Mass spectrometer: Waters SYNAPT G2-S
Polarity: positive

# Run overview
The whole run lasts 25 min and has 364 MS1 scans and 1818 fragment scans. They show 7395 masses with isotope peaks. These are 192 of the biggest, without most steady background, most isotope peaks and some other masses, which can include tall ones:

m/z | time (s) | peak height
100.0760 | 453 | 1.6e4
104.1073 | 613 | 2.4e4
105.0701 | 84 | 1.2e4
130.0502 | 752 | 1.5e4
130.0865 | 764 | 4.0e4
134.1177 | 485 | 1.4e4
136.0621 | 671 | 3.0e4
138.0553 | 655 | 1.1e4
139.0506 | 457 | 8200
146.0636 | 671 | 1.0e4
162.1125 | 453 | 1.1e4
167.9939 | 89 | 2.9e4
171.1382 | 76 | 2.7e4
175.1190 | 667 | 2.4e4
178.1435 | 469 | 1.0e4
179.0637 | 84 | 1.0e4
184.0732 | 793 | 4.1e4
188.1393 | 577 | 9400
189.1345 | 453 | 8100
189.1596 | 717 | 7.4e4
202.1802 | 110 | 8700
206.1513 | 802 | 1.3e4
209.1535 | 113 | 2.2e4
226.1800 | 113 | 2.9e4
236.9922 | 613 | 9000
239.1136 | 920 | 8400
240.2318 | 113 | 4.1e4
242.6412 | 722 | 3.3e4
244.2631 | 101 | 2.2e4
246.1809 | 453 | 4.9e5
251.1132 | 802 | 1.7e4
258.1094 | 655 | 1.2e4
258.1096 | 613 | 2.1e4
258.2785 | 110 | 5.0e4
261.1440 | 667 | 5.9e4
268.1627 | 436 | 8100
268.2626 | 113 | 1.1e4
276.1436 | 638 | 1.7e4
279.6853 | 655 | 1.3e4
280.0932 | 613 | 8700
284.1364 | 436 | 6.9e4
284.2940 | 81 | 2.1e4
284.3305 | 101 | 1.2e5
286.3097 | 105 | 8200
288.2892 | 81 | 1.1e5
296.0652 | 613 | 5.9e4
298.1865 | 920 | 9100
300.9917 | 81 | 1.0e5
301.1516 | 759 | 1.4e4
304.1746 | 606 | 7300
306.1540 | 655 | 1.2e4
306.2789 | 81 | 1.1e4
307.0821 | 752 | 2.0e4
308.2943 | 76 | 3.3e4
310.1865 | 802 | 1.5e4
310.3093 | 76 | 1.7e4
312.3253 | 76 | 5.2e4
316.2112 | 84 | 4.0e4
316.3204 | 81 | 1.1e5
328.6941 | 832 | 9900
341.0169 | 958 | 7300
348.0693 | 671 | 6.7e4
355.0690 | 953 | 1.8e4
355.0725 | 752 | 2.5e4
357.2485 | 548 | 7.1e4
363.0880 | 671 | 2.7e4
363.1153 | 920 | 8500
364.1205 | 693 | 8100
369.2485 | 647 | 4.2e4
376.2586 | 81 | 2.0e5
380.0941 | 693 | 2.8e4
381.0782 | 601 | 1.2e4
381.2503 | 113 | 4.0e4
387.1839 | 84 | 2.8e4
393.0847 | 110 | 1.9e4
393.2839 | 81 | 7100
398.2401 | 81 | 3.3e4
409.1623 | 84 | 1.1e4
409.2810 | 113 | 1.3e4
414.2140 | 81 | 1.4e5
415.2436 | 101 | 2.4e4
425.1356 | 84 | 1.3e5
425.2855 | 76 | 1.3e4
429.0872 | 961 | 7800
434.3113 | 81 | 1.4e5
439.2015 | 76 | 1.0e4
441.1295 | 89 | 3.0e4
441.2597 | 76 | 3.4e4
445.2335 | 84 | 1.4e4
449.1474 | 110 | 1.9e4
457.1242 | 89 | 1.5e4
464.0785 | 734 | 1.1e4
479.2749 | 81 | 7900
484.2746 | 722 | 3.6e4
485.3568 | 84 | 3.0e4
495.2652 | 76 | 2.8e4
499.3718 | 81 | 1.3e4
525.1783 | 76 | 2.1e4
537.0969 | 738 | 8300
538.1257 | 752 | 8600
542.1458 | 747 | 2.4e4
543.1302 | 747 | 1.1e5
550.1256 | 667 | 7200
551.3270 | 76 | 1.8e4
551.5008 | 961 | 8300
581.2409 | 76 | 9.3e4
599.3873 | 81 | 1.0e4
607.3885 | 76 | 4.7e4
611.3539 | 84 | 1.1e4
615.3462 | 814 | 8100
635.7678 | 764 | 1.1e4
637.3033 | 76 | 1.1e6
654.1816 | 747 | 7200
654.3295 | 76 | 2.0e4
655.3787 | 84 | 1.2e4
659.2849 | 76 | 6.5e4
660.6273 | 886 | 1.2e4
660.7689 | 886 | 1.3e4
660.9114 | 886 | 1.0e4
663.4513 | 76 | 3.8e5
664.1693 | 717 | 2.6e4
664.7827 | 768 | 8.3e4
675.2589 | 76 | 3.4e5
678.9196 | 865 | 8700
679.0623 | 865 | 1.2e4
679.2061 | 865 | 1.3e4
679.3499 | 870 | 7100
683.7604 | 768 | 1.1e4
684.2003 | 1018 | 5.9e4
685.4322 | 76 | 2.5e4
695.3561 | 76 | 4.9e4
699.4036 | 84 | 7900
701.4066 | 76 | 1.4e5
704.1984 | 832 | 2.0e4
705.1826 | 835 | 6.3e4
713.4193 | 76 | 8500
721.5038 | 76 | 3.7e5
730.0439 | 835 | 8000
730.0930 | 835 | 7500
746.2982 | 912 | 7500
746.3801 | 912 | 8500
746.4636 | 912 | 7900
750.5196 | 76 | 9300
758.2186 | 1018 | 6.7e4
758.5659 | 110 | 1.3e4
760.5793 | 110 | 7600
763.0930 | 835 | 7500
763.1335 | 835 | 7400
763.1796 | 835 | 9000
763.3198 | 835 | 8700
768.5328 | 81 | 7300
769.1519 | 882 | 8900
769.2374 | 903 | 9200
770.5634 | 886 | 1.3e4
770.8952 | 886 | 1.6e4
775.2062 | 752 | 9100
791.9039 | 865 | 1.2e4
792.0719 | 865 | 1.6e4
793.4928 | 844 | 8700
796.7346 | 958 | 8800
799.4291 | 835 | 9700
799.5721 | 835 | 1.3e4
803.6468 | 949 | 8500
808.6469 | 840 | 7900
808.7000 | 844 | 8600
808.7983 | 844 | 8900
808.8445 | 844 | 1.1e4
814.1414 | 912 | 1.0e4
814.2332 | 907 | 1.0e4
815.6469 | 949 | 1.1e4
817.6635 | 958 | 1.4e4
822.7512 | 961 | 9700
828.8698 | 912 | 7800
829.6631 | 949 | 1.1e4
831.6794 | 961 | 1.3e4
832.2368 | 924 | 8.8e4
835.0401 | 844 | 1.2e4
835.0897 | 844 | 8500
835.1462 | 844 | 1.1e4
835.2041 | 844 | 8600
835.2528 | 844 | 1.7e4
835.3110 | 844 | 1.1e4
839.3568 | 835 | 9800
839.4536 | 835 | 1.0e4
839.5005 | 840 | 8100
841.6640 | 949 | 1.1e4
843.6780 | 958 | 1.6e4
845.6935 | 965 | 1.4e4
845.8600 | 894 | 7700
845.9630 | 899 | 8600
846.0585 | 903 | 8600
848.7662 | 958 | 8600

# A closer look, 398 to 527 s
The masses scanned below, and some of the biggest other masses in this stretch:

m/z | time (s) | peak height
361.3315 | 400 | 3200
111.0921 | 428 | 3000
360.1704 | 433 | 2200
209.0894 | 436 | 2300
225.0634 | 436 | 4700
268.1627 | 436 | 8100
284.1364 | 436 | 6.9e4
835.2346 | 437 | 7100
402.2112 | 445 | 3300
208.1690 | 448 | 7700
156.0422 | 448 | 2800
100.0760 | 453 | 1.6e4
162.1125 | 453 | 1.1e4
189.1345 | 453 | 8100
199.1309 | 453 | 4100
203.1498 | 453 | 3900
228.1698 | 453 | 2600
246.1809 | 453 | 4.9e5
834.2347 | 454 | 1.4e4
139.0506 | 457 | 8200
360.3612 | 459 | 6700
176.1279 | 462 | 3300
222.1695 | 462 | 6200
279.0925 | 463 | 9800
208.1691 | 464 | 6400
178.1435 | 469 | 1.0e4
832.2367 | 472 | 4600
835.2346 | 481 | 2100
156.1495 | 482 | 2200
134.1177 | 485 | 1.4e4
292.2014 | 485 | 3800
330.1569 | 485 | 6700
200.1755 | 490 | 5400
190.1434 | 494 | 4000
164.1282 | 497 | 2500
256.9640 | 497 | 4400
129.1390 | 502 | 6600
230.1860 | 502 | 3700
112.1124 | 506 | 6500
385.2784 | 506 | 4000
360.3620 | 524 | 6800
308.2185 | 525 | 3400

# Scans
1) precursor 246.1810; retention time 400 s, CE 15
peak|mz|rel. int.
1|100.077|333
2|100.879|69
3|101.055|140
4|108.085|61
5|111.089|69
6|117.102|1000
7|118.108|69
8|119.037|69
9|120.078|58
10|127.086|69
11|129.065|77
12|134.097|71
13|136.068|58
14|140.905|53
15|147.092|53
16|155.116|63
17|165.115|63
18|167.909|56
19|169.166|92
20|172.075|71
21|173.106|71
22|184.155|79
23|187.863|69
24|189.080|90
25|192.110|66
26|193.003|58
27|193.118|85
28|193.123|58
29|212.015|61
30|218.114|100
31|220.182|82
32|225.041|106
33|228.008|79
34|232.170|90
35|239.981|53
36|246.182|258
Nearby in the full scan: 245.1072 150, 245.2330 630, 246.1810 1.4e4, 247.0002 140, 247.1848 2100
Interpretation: Low-mass fragments fit 129.065 C5H9N2O2+, 117.102 C5H13N2O+.

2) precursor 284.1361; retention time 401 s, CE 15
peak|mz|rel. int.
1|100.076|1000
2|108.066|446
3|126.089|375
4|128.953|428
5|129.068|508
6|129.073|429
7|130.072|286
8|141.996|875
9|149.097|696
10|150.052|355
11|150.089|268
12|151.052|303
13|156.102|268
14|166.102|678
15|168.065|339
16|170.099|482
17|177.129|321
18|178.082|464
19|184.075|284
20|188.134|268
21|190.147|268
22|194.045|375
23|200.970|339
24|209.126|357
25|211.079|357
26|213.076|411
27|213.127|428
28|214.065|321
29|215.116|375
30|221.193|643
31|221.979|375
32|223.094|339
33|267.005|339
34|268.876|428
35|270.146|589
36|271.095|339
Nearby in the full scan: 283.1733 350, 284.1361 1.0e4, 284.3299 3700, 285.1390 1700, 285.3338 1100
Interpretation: Low-mass fragments fit 108.066 C3H10NO3+.

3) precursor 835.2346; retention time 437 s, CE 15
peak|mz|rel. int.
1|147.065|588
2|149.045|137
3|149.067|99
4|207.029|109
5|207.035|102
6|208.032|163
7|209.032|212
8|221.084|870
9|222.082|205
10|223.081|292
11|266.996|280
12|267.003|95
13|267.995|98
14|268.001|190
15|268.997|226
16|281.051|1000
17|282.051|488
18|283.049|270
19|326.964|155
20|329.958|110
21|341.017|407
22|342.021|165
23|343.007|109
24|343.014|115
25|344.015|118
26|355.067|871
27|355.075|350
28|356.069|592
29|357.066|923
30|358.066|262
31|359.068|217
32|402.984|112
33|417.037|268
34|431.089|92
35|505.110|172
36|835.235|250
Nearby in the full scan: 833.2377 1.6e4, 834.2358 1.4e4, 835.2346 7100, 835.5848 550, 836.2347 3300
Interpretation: Low-mass fragments fit 149.045 C6H5N4O+, 147.065 C6H11O4+.

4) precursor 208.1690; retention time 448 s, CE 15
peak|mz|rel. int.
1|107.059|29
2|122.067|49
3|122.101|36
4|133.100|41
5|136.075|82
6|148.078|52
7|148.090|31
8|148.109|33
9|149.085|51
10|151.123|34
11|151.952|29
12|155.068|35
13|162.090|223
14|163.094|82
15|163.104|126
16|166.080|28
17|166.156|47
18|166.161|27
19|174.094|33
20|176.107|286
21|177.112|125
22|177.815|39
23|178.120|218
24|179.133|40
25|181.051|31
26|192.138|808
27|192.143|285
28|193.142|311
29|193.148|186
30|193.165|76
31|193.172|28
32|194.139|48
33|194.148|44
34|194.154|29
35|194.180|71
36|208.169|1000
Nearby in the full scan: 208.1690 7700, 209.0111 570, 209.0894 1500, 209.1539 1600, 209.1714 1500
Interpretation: Best ion formula, uncertain: C13H22NO+. A better scan would help confirm this.

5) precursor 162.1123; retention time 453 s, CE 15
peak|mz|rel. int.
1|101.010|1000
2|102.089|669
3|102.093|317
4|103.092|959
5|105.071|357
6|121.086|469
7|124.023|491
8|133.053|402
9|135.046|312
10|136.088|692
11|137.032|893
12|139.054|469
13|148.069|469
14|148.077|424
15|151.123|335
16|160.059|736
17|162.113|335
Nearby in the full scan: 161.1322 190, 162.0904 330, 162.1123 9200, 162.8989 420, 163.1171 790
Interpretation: Best ion formula, uncertain: C7H16NO3+. Another ion of the same compound would help confirm this. Much of the strong signal is not assigned to this ion.

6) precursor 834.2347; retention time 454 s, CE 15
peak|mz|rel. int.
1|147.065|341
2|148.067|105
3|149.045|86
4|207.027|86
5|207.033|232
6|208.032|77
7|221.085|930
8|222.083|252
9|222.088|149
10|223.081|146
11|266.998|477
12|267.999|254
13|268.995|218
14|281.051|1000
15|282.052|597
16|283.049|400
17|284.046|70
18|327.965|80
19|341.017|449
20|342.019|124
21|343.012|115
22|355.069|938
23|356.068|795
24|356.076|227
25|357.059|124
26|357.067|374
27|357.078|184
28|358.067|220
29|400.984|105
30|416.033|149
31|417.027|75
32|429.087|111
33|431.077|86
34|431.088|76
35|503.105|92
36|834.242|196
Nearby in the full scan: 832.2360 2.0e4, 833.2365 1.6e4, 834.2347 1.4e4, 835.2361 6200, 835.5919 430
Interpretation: Low-mass fragments fit 149.045 C6H5N4O+, 147.065 C6H11O4+.

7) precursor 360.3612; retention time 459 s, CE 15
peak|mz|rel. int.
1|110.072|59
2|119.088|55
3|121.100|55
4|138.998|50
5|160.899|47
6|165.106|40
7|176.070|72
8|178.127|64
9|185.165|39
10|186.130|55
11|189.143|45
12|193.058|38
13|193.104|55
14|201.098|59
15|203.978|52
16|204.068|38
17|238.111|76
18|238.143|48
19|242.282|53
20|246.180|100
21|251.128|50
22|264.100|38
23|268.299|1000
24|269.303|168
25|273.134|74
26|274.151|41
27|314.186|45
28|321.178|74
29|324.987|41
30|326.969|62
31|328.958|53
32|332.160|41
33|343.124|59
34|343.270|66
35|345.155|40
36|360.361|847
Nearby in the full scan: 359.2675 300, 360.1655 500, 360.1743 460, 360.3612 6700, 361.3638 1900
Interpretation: Best ion formula, uncertain: C25H46N+. (p = 0.69).
Chance of each structure for C25H46N [M]+:
  Cetalkonium, CCCCCCCCCCCCCCCC[N+](C)(C)Cc1ccccc1: 0.34
  other: 0.66
Peak formulas, by exact mass:
  121.100 C9H13+
  268.299 C18H38N+ (C7H8 lost)
  360.361 C25H46N+ (precursor)

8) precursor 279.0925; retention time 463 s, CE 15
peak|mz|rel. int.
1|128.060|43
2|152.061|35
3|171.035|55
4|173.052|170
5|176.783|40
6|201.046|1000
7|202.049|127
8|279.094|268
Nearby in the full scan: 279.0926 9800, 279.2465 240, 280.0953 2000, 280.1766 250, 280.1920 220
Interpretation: Tentatively Triphenylphosphine oxide, O=P(c1ccccc1)(c1ccccc1)c1ccccc1 (C18H15OP, [M+H]+). (p = 0.52). Likely class: Benzene and substituted derivatives. A better scan would help confirm this.
Chance of each structure for C18H15OP [M+H]+:
  Triphenylphosphine oxide, O=P(c1ccccc1)(c1ccccc1)c1ccccc1: 0.52
  other: 0.48
Peak formulas, by exact mass:
  201.046 C12H10OP+ (C6H6 lost)
  279.094 C18H16OP+ (precursor)

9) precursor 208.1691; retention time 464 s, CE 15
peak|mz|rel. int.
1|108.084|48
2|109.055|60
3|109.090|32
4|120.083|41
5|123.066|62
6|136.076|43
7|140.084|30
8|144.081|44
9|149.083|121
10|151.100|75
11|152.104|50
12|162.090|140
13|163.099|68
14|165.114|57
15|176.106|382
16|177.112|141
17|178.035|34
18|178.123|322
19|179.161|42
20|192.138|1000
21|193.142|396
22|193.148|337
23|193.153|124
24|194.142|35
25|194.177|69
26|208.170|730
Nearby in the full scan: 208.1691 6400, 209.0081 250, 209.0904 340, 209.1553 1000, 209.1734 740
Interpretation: Best ion formula, uncertain: C13H22NO+. A better scan would help confirm this.

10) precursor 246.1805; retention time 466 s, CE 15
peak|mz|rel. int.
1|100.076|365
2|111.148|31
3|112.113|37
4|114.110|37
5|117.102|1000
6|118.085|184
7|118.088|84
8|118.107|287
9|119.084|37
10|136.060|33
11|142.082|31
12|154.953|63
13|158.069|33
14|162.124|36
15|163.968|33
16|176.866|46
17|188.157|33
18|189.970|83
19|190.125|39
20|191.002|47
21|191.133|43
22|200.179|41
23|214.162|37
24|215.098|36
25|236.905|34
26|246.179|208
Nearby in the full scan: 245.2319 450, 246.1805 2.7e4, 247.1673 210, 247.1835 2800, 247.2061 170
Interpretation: Best ion formula, uncertain: C11H24N3O3+. Another ion of the same compound would help confirm this. (p = 0.62).
Peak formulas, by exact mass:
  100.076 C5H10NO+
  117.102 C5H13N2O+
  118.085 C5H12NO2+
  246.179 C11H24N3O3+ (precursor)

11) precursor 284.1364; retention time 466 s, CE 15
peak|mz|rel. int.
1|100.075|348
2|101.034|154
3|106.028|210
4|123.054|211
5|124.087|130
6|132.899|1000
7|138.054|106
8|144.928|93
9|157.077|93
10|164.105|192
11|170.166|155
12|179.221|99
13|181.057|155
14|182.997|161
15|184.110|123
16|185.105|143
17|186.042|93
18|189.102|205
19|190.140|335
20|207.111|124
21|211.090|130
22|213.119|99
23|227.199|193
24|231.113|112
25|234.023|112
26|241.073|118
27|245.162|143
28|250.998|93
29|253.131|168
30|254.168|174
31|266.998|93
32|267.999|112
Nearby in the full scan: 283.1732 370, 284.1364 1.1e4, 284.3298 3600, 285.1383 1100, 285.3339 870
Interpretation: Low-mass fragments fit 138.054 C7H8NO2+, 101.034 C3H5N2O2+.

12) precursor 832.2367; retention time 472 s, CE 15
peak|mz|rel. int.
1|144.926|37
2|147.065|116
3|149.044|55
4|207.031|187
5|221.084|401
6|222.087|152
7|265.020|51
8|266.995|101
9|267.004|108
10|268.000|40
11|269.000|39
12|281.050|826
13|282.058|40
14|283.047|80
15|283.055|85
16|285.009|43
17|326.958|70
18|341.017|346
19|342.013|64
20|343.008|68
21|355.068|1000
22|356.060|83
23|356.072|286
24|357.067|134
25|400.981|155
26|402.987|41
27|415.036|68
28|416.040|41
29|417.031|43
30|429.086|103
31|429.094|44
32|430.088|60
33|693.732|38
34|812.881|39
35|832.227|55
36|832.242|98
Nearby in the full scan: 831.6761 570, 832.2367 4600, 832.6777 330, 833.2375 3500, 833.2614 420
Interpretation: Low-mass fragments fit 149.044 C5H9O5+, 147.065 C6H11O4+.

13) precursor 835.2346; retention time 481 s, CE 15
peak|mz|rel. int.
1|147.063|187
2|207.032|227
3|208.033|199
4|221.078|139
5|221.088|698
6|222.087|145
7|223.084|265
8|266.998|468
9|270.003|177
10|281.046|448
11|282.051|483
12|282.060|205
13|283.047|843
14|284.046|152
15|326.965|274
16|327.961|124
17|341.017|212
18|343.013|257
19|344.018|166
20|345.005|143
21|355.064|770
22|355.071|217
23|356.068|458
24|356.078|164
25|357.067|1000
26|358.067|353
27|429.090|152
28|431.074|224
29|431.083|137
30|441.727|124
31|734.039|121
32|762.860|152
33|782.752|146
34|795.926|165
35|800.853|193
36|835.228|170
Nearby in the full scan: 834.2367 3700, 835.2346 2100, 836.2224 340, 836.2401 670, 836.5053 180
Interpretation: Reads as siloxane background ion. (p = 0.95) The spectrum may be mixed.

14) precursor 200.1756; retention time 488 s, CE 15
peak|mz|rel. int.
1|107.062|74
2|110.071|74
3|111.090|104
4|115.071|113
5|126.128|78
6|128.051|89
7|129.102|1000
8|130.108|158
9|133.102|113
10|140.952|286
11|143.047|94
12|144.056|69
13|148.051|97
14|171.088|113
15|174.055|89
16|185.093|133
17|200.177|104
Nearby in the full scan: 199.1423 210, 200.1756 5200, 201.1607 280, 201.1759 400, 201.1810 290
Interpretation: Low-mass fragments fit 129.102 C6H13N2O+, 126.128 C8H16N+.

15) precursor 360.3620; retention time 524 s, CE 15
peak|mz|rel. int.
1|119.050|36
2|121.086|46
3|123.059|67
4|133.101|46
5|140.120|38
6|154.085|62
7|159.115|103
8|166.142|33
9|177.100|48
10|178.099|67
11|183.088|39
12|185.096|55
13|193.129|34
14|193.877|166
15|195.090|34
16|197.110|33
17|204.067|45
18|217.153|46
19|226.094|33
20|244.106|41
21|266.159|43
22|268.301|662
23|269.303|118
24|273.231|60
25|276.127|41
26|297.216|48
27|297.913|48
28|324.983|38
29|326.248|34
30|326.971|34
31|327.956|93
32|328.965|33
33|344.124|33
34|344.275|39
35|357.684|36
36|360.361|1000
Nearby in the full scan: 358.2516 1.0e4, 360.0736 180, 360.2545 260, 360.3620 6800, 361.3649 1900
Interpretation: Best ion formula, uncertain: C25H46N+.

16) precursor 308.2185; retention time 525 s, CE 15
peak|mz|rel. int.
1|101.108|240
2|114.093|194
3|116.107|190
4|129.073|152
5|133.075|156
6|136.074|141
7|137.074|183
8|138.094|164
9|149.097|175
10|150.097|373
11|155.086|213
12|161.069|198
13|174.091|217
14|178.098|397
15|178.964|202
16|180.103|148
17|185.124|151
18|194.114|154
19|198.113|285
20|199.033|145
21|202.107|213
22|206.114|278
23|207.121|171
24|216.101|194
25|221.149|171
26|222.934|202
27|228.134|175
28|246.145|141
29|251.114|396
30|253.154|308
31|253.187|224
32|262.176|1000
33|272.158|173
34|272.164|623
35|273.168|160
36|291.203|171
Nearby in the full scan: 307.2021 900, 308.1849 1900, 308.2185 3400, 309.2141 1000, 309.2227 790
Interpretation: Precursor loses C2H6O to 262.176. Low-mass fragments fit 116.107 C6H14NO+, 101.108 C5H13N2+. The spectrum may be mixed.

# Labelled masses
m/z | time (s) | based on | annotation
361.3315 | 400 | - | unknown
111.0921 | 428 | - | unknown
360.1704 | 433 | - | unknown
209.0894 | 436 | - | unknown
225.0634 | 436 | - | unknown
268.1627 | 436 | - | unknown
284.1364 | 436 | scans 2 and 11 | unknown
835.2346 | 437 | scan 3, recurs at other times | unknown (perhaps background, or a peak's tail)
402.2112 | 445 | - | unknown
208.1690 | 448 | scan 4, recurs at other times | tentatively C13H22NO+ (perhaps background, or a peak's tail)
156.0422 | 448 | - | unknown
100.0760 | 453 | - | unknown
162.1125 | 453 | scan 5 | tentatively C7H16NO3+ (the spectrum may be mixed)
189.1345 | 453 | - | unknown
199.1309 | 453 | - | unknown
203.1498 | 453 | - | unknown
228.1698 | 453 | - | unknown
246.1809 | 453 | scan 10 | tentatively C11H24N3O3+
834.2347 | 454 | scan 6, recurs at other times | unknown (perhaps background, or a peak's tail)
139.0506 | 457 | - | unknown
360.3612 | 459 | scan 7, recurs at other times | tentatively C25H46N+ (perhaps background, or a peak's tail)
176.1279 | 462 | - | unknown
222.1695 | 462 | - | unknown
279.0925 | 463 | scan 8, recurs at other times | tentatively Triphenylphosphine oxide, C18H15OP [M+H]+, usually a lab contaminant (perhaps background, or a peak's tail)
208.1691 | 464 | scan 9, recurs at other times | tentatively C13H22NO+ (perhaps background, or a peak's tail)
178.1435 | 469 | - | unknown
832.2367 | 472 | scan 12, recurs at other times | unknown (perhaps background, or a peak's tail)
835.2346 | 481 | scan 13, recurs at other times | probably a siloxane background ion (perhaps background, or a peak's tail)
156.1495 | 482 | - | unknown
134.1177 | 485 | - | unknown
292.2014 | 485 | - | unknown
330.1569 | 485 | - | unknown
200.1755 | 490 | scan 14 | unknown
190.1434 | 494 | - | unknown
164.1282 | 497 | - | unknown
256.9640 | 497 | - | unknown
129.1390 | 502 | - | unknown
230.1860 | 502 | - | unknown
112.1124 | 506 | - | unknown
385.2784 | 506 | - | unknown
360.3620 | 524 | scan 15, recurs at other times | tentatively C25H46N+ (perhaps background, or a peak's tail)
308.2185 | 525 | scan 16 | unknown